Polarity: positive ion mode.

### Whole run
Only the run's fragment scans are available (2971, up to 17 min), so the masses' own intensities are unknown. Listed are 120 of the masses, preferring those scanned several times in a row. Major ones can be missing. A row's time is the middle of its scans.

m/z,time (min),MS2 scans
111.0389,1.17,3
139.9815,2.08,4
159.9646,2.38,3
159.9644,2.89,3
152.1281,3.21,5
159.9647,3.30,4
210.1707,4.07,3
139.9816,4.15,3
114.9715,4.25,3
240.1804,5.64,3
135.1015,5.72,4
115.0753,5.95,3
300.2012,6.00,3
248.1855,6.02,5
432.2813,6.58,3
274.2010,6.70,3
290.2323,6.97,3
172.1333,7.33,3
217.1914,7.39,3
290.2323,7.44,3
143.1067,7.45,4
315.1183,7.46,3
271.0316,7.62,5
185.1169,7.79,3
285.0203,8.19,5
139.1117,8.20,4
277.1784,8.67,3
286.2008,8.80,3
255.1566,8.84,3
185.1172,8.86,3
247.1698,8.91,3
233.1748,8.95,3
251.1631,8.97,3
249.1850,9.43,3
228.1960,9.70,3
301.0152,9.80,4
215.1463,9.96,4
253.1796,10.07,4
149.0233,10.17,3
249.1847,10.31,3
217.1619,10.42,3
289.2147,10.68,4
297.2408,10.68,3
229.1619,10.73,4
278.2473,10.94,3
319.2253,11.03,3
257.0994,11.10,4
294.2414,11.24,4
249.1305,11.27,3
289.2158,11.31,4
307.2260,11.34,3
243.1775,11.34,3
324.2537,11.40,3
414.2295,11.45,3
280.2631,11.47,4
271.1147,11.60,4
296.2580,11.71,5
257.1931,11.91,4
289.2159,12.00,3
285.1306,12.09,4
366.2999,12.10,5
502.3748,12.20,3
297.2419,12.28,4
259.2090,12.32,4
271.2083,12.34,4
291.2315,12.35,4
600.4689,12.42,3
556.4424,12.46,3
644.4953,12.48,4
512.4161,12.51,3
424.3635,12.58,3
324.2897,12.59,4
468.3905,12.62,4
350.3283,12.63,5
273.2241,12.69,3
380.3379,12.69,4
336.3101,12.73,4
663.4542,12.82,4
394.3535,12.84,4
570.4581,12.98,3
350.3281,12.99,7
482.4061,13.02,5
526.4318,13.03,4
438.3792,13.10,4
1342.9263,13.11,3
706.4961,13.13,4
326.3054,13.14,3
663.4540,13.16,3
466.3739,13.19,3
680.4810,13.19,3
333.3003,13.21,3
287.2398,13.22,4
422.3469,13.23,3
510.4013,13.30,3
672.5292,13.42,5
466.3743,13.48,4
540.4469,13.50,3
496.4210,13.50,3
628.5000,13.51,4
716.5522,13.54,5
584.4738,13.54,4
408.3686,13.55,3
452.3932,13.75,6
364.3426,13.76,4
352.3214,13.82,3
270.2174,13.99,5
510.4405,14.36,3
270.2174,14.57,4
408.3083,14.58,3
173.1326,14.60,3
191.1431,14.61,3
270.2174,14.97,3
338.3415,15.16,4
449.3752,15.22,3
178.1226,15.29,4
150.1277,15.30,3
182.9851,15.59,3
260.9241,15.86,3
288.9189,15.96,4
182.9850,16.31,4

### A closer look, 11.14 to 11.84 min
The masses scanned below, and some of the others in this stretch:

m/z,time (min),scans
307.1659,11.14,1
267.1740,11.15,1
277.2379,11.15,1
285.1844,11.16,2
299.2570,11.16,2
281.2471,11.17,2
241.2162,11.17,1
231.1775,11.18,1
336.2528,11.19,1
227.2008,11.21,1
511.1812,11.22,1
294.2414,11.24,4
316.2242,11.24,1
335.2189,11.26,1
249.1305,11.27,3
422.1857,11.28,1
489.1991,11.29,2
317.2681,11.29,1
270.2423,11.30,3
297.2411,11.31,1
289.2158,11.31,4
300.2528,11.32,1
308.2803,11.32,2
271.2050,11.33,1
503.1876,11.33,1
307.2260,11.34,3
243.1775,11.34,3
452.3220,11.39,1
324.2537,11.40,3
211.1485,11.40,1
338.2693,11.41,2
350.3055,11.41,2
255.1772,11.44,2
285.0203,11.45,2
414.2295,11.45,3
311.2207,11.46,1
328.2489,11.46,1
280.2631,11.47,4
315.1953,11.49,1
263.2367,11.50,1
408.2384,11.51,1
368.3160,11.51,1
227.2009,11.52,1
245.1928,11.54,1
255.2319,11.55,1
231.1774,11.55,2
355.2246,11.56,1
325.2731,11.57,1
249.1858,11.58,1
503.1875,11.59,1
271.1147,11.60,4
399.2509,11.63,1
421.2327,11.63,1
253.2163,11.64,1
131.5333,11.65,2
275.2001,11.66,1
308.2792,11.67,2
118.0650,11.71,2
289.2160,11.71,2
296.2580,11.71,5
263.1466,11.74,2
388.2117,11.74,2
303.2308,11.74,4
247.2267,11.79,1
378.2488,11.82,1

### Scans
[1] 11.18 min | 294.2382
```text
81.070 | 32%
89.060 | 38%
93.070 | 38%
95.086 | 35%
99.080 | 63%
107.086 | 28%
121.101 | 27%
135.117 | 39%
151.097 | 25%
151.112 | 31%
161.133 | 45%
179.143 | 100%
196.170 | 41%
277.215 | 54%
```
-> Fragments with one fitting formula: 93.070 C7H9+, 89.060 C4H9O2+, 81.070 C6H9+.

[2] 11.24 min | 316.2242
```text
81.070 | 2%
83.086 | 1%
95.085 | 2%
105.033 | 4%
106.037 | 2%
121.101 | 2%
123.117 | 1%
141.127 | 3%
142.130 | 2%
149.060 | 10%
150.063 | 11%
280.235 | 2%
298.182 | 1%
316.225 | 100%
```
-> The ion is C18H31NNaO2+. This ion alone may not settle the call. Estimated probability 0.92.
Peak formulas, by exact mass: m/z 81.070 C6H9+; m/z 83.086 C6H11+; m/z 95.085 C7H11+; m/z 105.033 C7H5O+; m/z 121.101 C9H13+ (loss of C9H18NNaO2); m/z 123.117 C9H15+ (loss of C9H16NNaO2); m/z 141.127 C9H17O+ (loss of C9H14NNaO); m/z 149.060 C9H9O2+; m/z 316.225 C18H31NNaO2+ precursor

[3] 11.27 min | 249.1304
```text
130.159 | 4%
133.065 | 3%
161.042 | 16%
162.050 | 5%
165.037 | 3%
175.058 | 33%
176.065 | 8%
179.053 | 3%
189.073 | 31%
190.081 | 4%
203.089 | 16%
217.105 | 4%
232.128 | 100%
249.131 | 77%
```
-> Best ion formula, uncertain: C15H21OS+. Estimated probability 0.65.
Peak formulas, by exact mass: m/z 161.042 C10H9S+ (loss of C5H12O); m/z 175.058 C11H11S+ (loss of C4H10O); m/z 189.073 C12H13S+ (loss of C3H8O); m/z 203.089 C13H15S+ (loss of C2H6O); m/z 217.105 C14H17S+ (loss of CH4O); m/z 232.128 C15H20S+•; m/z 249.131 C15H21OS+ precursor

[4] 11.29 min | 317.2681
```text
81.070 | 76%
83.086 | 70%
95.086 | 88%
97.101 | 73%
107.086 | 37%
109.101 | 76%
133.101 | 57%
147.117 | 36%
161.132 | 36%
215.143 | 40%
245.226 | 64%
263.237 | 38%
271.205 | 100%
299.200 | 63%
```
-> Likely formula C18H36O4 ([M+H]+, ion C18H37O4+). Estimated probability 0.95. Likely class: Fatty Acyls.
Peak formulas, by exact mass: m/z 81.070 C6H9+; m/z 83.086 C6H11+; m/z 95.086 C7H11+; m/z 97.101 C7H13+; m/z 107.086 C8H11+; m/z 109.101 C8H13+; m/z 133.101 C10H13+; m/z 147.117 C11H15+; m/z 161.132 C12H17+; m/z 245.226 C18H29+; m/z 263.237 C18H31O+ (loss of 3 H2O)

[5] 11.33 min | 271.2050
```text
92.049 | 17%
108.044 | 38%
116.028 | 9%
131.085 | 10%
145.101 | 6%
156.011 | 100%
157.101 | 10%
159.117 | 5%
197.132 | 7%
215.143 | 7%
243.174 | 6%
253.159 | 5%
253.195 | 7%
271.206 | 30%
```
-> Fragments with one fitting formula: 159.117 C12H15+, 157.101 C12H13+, 145.101 C11H13+, 131.085 C10H11+.

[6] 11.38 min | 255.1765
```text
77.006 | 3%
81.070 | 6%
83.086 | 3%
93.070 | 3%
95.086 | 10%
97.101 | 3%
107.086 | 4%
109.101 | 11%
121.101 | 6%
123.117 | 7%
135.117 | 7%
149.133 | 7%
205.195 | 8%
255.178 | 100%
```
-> Best ion formula, uncertain: C15H27OS+. Estimated probability 0.76.
Peak formulas, by exact mass: m/z 77.006 C2H5OS+ (loss of C13H22); m/z 81.070 C6H9+ (loss of C9H18OS); m/z 83.086 C6H11+ (loss of C9H16OS); m/z 93.070 C7H9+ (loss of C8H18OS); m/z 95.086 C7H11+ (loss of C8H16OS); m/z 97.101 C7H13+ (loss of C8H14OS); m/z 107.086 C8H11+ (loss of C7H16OS); m/z 109.101 C8H13+ (loss of C7H14OS); m/z 121.101 C9H13+ (loss of C6H14OS); m/z 123.117 C9H15+ (loss of C6H12OS); m/z 135.117 C10H15+ (loss of C5H12OS); m/z 149.133 C11H17+ (loss of C4H10OS); m/z 205.195 C15H25+ (loss of H2OS); m/z 255.178 C15H27OS+ precursor

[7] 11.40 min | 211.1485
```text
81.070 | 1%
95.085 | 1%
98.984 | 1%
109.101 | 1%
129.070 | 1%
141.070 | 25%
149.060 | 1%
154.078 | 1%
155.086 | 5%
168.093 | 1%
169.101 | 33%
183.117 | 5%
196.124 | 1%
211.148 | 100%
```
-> The ion is C16H19+. Estimated probability 0.99.
Peak formulas, by exact mass: m/z 141.070 C11H9+ (loss of C5H10); m/z 155.086 C12H11+ (loss of C4H8); m/z 169.101 C13H13+ (loss of C3H6); m/z 183.117 C14H15+ (loss of C2H4); m/z 211.148 C16H19+ precursor

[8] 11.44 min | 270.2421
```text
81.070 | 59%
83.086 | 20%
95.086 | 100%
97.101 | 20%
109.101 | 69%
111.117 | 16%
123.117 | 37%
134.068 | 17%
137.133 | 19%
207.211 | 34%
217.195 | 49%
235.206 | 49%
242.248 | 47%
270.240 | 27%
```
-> The ion is C16H32NO2+. Estimated probability 0.99.
Peak formulas, by exact mass: m/z 81.070 C6H9+ (loss of C10H23NO2); m/z 83.086 C6H11+ (loss of C10H21NO2); m/z 95.086 C7H11+ (loss of C9H21NO2); m/z 97.101 C7H13+ (loss of C9H19NO2); m/z 109.101 C8H13+ (loss of C8H19NO2); m/z 111.117 C8H15+ (loss of C8H17NO2); m/z 123.117 C9H15+ (loss of C7H17NO2); m/z 137.133 C10H17+ (loss of C6H15NO2); m/z 207.211 C15H27+ (loss of CH5NO2); m/z 217.195 C16H25+ (loss of 2 H2O + NH3); m/z 235.206 C16H27O+ (loss of H2O + NH3); m/z 242.248 C15H32NO+ (loss of CO)

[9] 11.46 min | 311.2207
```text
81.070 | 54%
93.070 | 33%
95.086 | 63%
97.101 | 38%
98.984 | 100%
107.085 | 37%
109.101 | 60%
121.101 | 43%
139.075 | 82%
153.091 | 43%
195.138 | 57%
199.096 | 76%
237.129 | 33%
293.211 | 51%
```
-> Best ion formula, uncertain: C18H31O4+. Estimated probability 0.83.
Peak formulas, by exact mass: m/z 81.070 C6H9+; m/z 93.070 C7H9+; m/z 95.086 C7H11+; m/z 97.101 C7H13+; m/z 107.085 C8H11+; m/z 109.101 C8H13+; m/z 121.101 C9H13+ (loss of C9H18O4); m/z 139.075 C8H11O2+ (loss of C10H20O2); m/z 153.091 C9H13O2+ (loss of C9H18O2); m/z 195.138 C12H19O2+ (loss of C6H12O2); m/z 199.096 C10H15O4+ (loss of C8H16); m/z 293.211 C18H29O3+ (loss of H2O)

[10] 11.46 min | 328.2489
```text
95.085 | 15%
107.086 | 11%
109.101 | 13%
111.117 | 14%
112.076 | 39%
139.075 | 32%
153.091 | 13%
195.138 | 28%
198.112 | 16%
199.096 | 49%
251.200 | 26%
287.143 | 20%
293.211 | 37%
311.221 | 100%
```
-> Best ion formula, uncertain: C18H34NO4+. Estimated probability 0.89.
Peak formulas, by exact mass: m/z 95.085 C7H11+; m/z 107.086 C8H11+; m/z 109.101 C8H13+; m/z 111.117 C8H15+; m/z 139.075 C8H11O2+ (loss of C10H23NO2); m/z 153.091 C9H13O2+ (loss of C9H21NO2); m/z 195.138 C12H19O2+ (loss of C6H15NO2); m/z 198.112 C10H16NO3+ (loss of C8H18O); m/z 199.096 C10H15O4+ (loss of C8H19N); m/z 251.200 C16H27O2+ (loss of C2H7NO2); m/z 293.211 C18H29O3+ (loss of H2O + NH3); m/z 311.221 C18H31O4+ (loss of NH3)

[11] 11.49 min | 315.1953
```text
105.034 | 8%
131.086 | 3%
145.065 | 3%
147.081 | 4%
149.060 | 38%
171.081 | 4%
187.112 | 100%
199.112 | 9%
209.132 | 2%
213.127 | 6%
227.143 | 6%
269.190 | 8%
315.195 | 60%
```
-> [M+H]+ of C20H26O3. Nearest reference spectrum 1,4a-dimethyl-9-oxo-7-propan-2-yl-3,4,10,10a-tetrahydro-2H-phenanthrene-1-carboxylic acid, CC(C)c1ccc2c(c1)C(=O)CC1C(C)(C(=O)O)CCCC21C; the fit is partial, so an isomer is as likely.
Peak formulas, by exact mass: m/z 131.086 C10H11+ (loss of C10H16O3); m/z 145.065 C10H9O+ (loss of C10H18O2); m/z 147.081 C10H11O+ (loss of C10H16O2); m/z 171.081 C12H11O+ (loss of C8H16O2); m/z 187.112 C13H15O+ (loss of C7H12O2); m/z 199.112 C14H15O+ (loss of C6H12O2); m/z 209.132 C16H17+ (loss of C4H10O3); m/z 213.127 C15H17O+ (loss of C5H10O2); m/z 227.143 C16H19O+ (loss of C4H8O2); m/z 269.190 C19H25O+ (loss of CH2O2); m/z 315.195 C20H27O3+ precursor

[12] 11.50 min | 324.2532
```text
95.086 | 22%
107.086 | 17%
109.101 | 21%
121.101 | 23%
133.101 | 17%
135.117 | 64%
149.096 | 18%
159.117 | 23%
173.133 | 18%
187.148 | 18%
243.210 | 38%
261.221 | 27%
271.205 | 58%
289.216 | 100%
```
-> Likely formula C19H30O3 ([M+NH4]+, ion C19H34NO3+). Estimated probability 0.97.
Peak formulas, by exact mass: m/z 95.086 C7H11+; m/z 107.086 C8H11+; m/z 109.101 C8H13+; m/z 121.101 C9H13+; m/z 133.101 C10H13+ (loss of C9H21NO3); m/z 135.117 C10H15+ (loss of C9H19NO3); m/z 149.096 C10H13O+ (loss of C9H21NO2); m/z 159.117 C12H15+; m/z 173.133 C13H17+; m/z 243.210 C18H27+; m/z 261.221 C18H29O+ (loss of CH5NO2); m/z 271.205 C19H27O+ (loss of 2 H2O + NH3); m/z 289.216 C19H29O2+ (loss of H2O + NH3)

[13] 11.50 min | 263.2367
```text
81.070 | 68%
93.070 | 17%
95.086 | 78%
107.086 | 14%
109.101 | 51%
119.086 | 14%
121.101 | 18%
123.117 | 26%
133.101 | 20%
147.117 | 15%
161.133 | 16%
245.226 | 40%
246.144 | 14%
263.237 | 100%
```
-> The ion is C18H31O+. Estimated probability 1.00. Likely class: Fatty Acyls.
Peak formulas, by exact mass: m/z 81.070 C6H9+ (loss of C12H22O); m/z 93.070 C7H9+ (loss of C11H22O); m/z 95.086 C7H11+ (loss of C11H20O); m/z 107.086 C8H11+ (loss of C10H20O); m/z 109.101 C8H13+ (loss of C10H18O); m/z 119.086 C9H11+ (loss of C9H20O); m/z 121.101 C9H13+ (loss of C9H18O); m/z 123.117 C9H15+ (loss of C9H16O); m/z 133.101 C10H13+ (loss of C8H18O); m/z 147.117 C11H15+ (loss of C7H16O); m/z 161.133 C12H17+ (loss of C6H14O); m/z 245.226 C18H29+ (loss of H2O); m/z 263.237 C18H31O+ precursor

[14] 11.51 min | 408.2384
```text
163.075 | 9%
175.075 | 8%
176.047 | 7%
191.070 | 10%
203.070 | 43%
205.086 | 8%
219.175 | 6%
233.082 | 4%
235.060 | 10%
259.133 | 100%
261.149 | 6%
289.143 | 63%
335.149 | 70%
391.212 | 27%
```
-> Likely formula C22H30O6 ([M+NH4]+, ion C22H34NO6+). Estimated probability 0.99.
Peak formulas, by exact mass: m/z 163.075 C10H11O2+; m/z 175.075 C11H11O2+; m/z 191.070 C11H11O3+; m/z 203.070 C12H11O3+; m/z 205.086 C12H13O3+; m/z 219.175 C15H23O+ (loss of C7H11NO5); m/z 233.082 C13H13O4+ (loss of C9H21NO2); m/z 235.060 C12H11O5+ (loss of C10H23NO); m/z 259.133 C16H19O3+ (loss of C6H15NO3); m/z 261.149 C16H21O3+ (loss of C6H13NO3); m/z 289.143 C17H21O4+ (loss of C5H13NO2); m/z 335.149 C18H23O6+ (loss of C4H11N); m/z 391.212 C22H31O6+ (loss of NH3)

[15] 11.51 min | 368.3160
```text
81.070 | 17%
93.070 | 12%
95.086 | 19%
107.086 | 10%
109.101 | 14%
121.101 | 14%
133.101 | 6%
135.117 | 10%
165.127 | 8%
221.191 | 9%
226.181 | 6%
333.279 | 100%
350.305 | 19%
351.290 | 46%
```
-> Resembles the [M+NH4]+ spectrum of 5-(1,2,4a,5-tetramethyl-7-oxo-3,4,8,8a-tetrahydro-2H-naphthalen-1-yl)-3-methylpentanoic acid (CC1=CC(=O)CC2C1(C)CCC(C)C2(C)CCC(C)CC(=O)O, m/z 338.2690); the precursor differs by +C2H6. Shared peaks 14, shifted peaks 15. Ion C22H42NO3+, neutral C22H38O3. The formula is firmer than the structure.
Peak formulas, by exact mass: m/z 81.070 C6H9+; m/z 93.070 C7H9+; m/z 95.086 C7H11+; m/z 107.086 C8H11+; m/z 109.101 C8H13+; m/z 121.101 C9H13+; m/z 133.101 C10H13+; m/z 135.117 C10H15+; m/z 165.127 C11H17O+; m/z 221.191 C15H25O+ (loss of C7H17NO2); m/z 333.279 C22H37O2+ (loss of H2O + NH3); m/z 351.290 C22H39O3+ (loss of NH3)

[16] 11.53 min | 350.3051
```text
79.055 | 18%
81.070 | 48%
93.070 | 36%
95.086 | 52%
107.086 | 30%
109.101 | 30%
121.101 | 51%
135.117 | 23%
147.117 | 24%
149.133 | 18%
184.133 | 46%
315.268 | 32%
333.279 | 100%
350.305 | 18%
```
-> The ion is C22H40NO2+. Estimated probability 1.00.
Peak formulas, by exact mass: m/z 79.055 C6H7+; m/z 81.070 C6H9+; m/z 93.070 C7H9+; m/z 95.086 C7H11+; m/z 107.086 C8H11+; m/z 109.101 C8H13+; m/z 121.101 C9H13+; m/z 135.117 C10H15+; m/z 147.117 C11H15+; m/z 149.133 C11H17+; m/z 184.133 C10H18NO2+ (loss of C12H22); m/z 315.268 C22H35O+ (loss of H2O + NH3); m/z 333.279 C22H37O2+ (loss of NH3); m/z 350.305 C22H40NO2+ precursor

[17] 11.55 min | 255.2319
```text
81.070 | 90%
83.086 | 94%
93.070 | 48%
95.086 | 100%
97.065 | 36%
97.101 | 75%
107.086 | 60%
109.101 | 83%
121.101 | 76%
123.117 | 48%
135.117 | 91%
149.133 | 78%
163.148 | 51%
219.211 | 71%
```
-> The ion is C16H31O2+. Estimated probability 1.00. Likely class: Fatty Acyls.
Peak formulas, by exact mass: m/z 81.070 C6H9+ (loss of C10H22O2); m/z 83.086 C6H11+ (loss of C10H20O2); m/z 93.070 C7H9+; m/z 95.086 C7H11+ (loss of C9H20O2); m/z 97.065 C6H9O+ (loss of C10H22O); m/z 97.101 C7H13+ (loss of C9H18O2); m/z 107.086 C8H11+; m/z 109.101 C8H13+ (loss of C8H18O2); m/z 121.101 C9H13+; m/z 123.117 C9H15+ (loss of C7H16O2); m/z 135.117 C10H15+; m/z 219.211 C16H27+ (loss of 2 H2O)

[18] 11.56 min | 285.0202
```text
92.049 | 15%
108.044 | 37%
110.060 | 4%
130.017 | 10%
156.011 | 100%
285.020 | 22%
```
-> [M+H]+ of Sulfachloropyridazine (C10H9ClN4O2S); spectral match. Nc1ccc(S(=O)(=O)Nc2ccc(Cl)nn2)cc1 Stereochemistry is not determined. Class: Benzenoids / Benzene and substituted derivatives.
Peak formulas, by exact mass: m/z 92.049 C6H6N+ (loss of C4H4ClN3O2S); m/z 108.044 C6H6NO+ (loss of C4H4ClN3OS); m/z 110.060 C6H8NO+ (loss of C4H2ClN3OS); m/z 130.017 C4H5ClN3+ (loss of C6H5NO2S); m/z 156.011 C6H6NO2S+ (loss of C4H4ClN3); m/z 285.020 C10H10ClN4O2S+ precursor

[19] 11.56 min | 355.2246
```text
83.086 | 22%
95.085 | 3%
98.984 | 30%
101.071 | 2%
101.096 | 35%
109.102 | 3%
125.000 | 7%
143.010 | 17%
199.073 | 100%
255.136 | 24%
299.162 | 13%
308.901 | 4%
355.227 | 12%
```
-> Likely formula C16H35O6P ([M+H]+, ion C16H36O6P+). Estimated probability 0.98. Likely class: Organic phosphoric acids and derivatives.
Peak formulas, by exact mass: m/z 83.086 C6H11+; m/z 98.984 H4O4P+; m/z 101.096 C6H13O+; m/z 125.000 C2H6O4P+; m/z 143.010 C2H8O5P+; m/z 199.073 C6H16O5P+ (loss of C10H20O); m/z 255.136 C10H24O5P+ (loss of C6H12O); m/z 299.162 C12H28O6P+ (loss of C4H8); m/z 355.227 C16H36O6P+ precursor
Ranked candidates for C16H35O6P [M+H]+: CCCCOCCOP(=O)(OCCCC)OCCOCCCC (in silico) (0.22); not listed (0.78)

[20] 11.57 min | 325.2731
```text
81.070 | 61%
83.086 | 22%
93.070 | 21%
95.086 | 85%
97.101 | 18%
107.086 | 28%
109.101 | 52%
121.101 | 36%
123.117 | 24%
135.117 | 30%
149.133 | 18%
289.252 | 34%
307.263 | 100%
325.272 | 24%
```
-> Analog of FA 20:2; mass difference +15.9949, +O. (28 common, 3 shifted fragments) That gives C20H36O3 ([M+H]+). Likely change: an extra oxygen (hydroxylated or oxidized form). Treat the relationship as a lead only.
Peak formulas, by exact mass: m/z 81.070 C6H9+; m/z 83.086 C6H11+; m/z 93.070 C7H9+; m/z 95.086 C7H11+; m/z 97.101 C7H13+; m/z 107.086 C8H11+; m/z 109.101 C8H13+; m/z 121.101 C9H13+; m/z 123.117 C9H15+; m/z 135.117 C10H15+ (loss of C10H22O3); m/z 149.133 C11H17+ (loss of C9H20O3); m/z 289.252 C20H33O+ (loss of 2 H2O); m/z 307.263 C20H35O2+ (loss of H2O); m/z 325.272 C20H37O3+ precursor

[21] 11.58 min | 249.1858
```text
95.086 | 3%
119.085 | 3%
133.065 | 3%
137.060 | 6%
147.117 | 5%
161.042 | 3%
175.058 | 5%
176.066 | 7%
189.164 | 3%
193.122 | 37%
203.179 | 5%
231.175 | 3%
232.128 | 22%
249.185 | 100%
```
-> Best ion formula, uncertain: C16H25O2+. Estimated probability 0.83.
Peak formulas, by exact mass: m/z 95.086 C7H11+ (loss of C9H14O2); m/z 119.085 C9H11+ (loss of C7H14O2); m/z 133.065 C9H9O+ (loss of C7H16O); m/z 137.060 C8H9O2+ (loss of C8H16); m/z 147.117 C11H15+ (loss of C5H10O2); m/z 189.164 C14H21+ (loss of C2H4O2); m/z 193.122 C12H17O2+ (loss of C4H8); m/z 203.179 C15H23+ (loss of CH2O2); m/z 231.175 C16H23O+ (loss of H2O); m/z 249.185 C16H25O2+ precursor

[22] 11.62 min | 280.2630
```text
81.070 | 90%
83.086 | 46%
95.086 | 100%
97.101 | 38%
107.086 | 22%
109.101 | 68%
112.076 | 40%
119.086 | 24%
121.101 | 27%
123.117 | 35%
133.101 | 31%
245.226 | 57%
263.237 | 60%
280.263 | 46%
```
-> The ion is C18H34NO+. Estimated probability 0.99.
Peak formulas, by exact mass: m/z 81.070 C6H9+ (loss of C12H25NO); m/z 83.086 C6H11+ (loss of C12H23NO); m/z 95.086 C7H11+ (loss of C11H23NO); m/z 97.101 C7H13+ (loss of C11H21NO); m/z 107.086 C8H11+ (loss of C10H23NO); m/z 109.101 C8H13+ (loss of C10H21NO); m/z 112.076 C6H10NO+ (loss of C12H24); m/z 119.086 C9H11+; m/z 121.101 C9H13+ (loss of C9H21NO); m/z 123.117 C9H15+ (loss of C9H19NO); m/z 133.101 C10H13+; m/z 245.226 C18H29+ (loss of H2O + NH3); m/z 263.237 C18H31O+ (loss of NH3); m/z 280.263 C18H34NO+ precursor

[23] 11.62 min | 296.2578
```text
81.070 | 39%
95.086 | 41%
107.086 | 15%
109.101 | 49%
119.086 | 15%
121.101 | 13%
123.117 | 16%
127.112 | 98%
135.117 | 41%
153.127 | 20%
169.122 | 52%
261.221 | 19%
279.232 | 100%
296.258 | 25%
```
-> The ion is C18H34NO2+. Estimated probability 0.98.
Peak formulas, by exact mass: m/z 81.070 C6H9+; m/z 95.086 C7H11+; m/z 107.086 C8H11+ (loss of C10H23NO2); m/z 109.101 C8H13+ (loss of C10H21NO2); m/z 119.086 C9H11+; m/z 121.101 C9H13+ (loss of C9H21NO2); m/z 123.117 C9H15+ (loss of C9H19NO2); m/z 127.112 C8H15O+ (loss of C10H19NO); m/z 135.117 C10H15+ (loss of C8H19NO2); m/z 153.127 C10H17O+ (loss of C8H17NO); m/z 169.122 C10H17O2+ (loss of C8H17N); m/z 261.221 C18H29O+ (loss of H2O + NH3); m/z 279.232 C18H31O2+ (loss of NH3); m/z 296.258 C18H34NO2+ precursor

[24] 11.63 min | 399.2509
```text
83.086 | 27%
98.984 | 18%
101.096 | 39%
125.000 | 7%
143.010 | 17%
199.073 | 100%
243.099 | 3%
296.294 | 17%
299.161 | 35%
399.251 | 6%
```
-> Level 3: C18H39O7P | [M+H]+ | Tri(butoxyethyl)phosphate or isomer | O(CCOCCCC)P(=O)(OCCOCCCC)OCCOCCCC.
Peak formulas, by exact mass: m/z 83.086 C6H11+; m/z 98.984 H4O4P+; m/z 101.096 C6H13O+; m/z 125.000 C2H6O4P+; m/z 143.010 C2H8O5P+; m/z 199.073 C6H16O5P+; m/z 243.099 C8H20O6P+ (loss of C10H20O); m/z 299.161 C12H28O6P+ (loss of C6H12O); m/z 399.251 C18H40O7P+ precursor

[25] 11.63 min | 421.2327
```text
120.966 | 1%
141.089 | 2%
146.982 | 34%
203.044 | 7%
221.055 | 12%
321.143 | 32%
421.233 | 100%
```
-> Elutes with scan 24, and the two masses fit one molecule, C18H39O7P, as [M+H]+ there and [M+Na]+ here. That would make the ion C18H39NaO7P+.
Peak formulas, by exact mass: m/z 141.089 C6H14NaO2+; m/z 146.982 C2H5NaO4P+; m/z 203.044 C6H13NaO4P+; m/z 221.055 C6H15NaO5P+; m/z 321.143 C12H27NaO6P+ (loss of C6H12O); m/z 421.233 C18H39NaO7P+ precursor
Ranked candidates for C18H39O7P [M+Na]+: Tri(butoxyethyl)phosphate, CCCCOCCOP(=O)(OCCOCCCC)OCCOCCCC (0.17); not listed (0.83)

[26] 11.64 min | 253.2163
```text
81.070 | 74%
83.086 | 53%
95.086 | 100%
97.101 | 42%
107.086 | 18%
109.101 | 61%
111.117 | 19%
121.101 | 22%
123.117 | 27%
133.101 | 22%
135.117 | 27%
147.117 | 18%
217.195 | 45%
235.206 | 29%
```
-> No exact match. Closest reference: FA 20:2 ([M+H]+ 309.2788), shifted by -56.0626 (-C4H8). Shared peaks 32, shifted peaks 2. Formula C16H28O2, [M+H]+. Likely change: C4H8 fewer (shorter chain). Treat the relationship as a lead only.
Peak formulas, by exact mass: m/z 81.070 C6H9+ (loss of C10H20O2); m/z 83.086 C6H11+ (loss of C10H18O2); m/z 95.086 C7H11+ (loss of C9H18O2); m/z 97.101 C7H13+ (loss of C9H16O2); m/z 107.086 C8H11+ (loss of C8H18O2); m/z 109.101 C8H13+ (loss of C8H16O2); m/z 111.117 C8H15+ (loss of C8H14O2); m/z 121.101 C9H13+ (loss of C7H16O2); m/z 123.117 C9H15+ (loss of C7H14O2); m/z 133.101 C10H13+; m/z 135.117 C10H15+ (loss of C6H14O2); m/z 217.195 C16H25+ (loss of 2 H2O); m/z 235.206 C16H27O+ (loss of H2O)

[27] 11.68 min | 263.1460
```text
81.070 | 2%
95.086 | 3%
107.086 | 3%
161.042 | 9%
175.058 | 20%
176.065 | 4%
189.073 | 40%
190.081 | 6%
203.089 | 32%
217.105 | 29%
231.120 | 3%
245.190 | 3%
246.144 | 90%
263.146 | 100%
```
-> Likely formula C16H22OS ([M+H]+, ion C16H23OS+). Estimated probability 0.74.
Peak formulas, by exact mass: m/z 161.042 C10H9S+ (loss of C6H14O); m/z 175.058 C11H11S+ (loss of C5H12O); m/z 189.073 C12H13S+ (loss of C4H10O); m/z 203.089 C13H15S+ (loss of C3H8O); m/z 217.105 C14H17S+ (loss of C2H6O); m/z 246.144 C16H22S+•; m/z 263.146 C16H23OS+ precursor

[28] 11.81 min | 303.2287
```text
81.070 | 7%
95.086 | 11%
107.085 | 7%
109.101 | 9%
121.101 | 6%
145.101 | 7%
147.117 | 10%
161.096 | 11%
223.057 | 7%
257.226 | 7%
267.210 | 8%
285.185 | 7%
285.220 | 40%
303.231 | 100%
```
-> Tentative formulas, best first: C18H32NaO2+ 0.12. Fragments with one fitting formula: 121.101 C9H13+, 109.101 C8H13+, 107.085 C8H11+, 95.086 C7H11+, 81.070 C6H9+.

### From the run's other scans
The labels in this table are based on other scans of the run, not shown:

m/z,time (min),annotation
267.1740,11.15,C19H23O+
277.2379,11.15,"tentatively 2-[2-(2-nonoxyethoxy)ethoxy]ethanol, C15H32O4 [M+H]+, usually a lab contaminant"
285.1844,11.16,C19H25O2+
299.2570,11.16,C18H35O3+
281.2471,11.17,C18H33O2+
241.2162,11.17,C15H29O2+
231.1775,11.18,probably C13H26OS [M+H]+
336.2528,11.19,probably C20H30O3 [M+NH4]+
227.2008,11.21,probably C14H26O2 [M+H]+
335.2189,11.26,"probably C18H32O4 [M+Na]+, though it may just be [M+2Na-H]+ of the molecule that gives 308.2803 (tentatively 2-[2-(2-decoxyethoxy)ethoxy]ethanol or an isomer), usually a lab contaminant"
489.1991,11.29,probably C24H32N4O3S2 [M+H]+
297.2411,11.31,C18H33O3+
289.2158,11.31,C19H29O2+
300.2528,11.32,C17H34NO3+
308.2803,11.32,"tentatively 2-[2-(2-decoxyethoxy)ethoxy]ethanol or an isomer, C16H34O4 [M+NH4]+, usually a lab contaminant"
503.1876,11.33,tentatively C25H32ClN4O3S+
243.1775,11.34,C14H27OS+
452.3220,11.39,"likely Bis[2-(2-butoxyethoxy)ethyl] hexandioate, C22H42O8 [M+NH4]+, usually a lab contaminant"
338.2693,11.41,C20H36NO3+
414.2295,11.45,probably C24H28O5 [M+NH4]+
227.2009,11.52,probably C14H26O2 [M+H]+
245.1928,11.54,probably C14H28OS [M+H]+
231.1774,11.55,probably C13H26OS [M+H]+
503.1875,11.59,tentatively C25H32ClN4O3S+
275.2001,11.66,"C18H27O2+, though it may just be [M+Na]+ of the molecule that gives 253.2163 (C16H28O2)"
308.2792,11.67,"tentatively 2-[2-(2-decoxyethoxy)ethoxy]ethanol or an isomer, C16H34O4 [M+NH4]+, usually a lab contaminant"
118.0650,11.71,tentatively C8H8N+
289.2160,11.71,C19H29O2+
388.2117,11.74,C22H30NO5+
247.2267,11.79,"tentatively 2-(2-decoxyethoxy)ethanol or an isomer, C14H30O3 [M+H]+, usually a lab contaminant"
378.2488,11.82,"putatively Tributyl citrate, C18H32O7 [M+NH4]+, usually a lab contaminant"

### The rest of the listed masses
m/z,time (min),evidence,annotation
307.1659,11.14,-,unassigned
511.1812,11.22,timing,probably [M+Na]+ of the molecule that gives 489.1991 (C24H32N4O3S2)
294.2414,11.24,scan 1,unassigned
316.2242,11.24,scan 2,probably C18H31NNaO2+
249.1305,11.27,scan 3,tentatively C15H21OS+
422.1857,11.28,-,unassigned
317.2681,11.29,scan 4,probably C18H36O4 [M+H]+
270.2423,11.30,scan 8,C16H32NO2+
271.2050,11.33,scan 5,unassigned
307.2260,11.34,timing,probably [M+H]+ of the molecule that gives 324.2537 (C19H30O3)
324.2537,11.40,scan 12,probably C19H30O3 [M+NH4]+
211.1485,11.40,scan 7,C16H19+
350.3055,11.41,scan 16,C22H40NO2+
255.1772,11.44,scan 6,tentatively C15H27OS+
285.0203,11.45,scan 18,"putatively Sulfachloropyridazine, C10H9ClN4O2S [M+H]+, often an added standard"
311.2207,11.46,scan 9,tentatively C18H31O4+
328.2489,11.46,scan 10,tentatively C18H34NO4+
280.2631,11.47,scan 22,C18H34NO+
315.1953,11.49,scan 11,"tentatively 1,4a-dimethyl-9-oxo-7-propan-2-yl-3,4,10,10a-tetrahydro-2H-phenanthrene-1-carboxylic acid or an isomer, C20H26O3 [M+H]+"
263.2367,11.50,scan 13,C18H31O+
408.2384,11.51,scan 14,probably C22H30O6 [M+NH4]+
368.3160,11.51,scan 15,probably C22H38O3 [M+NH4]+
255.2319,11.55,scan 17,C16H31O2+
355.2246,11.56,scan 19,probably C16H35O6P [M+H]+
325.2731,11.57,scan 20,probably C20H36O3 [M+H]+
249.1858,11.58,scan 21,tentatively C16H25O2+
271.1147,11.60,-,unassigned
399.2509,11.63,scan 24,"tentatively Tri(butoxyethyl)phosphate or an isomer, C18H39O7P [M+H]+, usually a lab contaminant"
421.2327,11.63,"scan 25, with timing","probably [M+Na]+ of the molecule that gives 399.2509 (tentatively Tri(butoxyethyl)phosphate or an isomer), usually a lab contaminant"
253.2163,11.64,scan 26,probably C16H28O2 [M+H]+
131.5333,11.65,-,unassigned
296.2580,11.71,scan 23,C18H34NO2+
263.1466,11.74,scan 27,probably C16H22OS [M+H]+
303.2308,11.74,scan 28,unassigned

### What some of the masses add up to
- At 11.29 min, 2 masses probably come from one molecule, C24H32N4O3S2: 489.1991 [M+H]+ and 511.1812 [M+Na]+.
- At 11.40 min, 2 masses probably come from one molecule, C19H30O3: 324.2537 [M+NH4]+ and 307.2260 [M+H]+.
- At 11.63 min, 2 masses probably come from one molecule, tentatively Tri(butoxyethyl)phosphate or an isomer (C18H39O7P), usually a lab contaminant: 399.2509 [M+H]+ and 421.2327 [M+Na]+.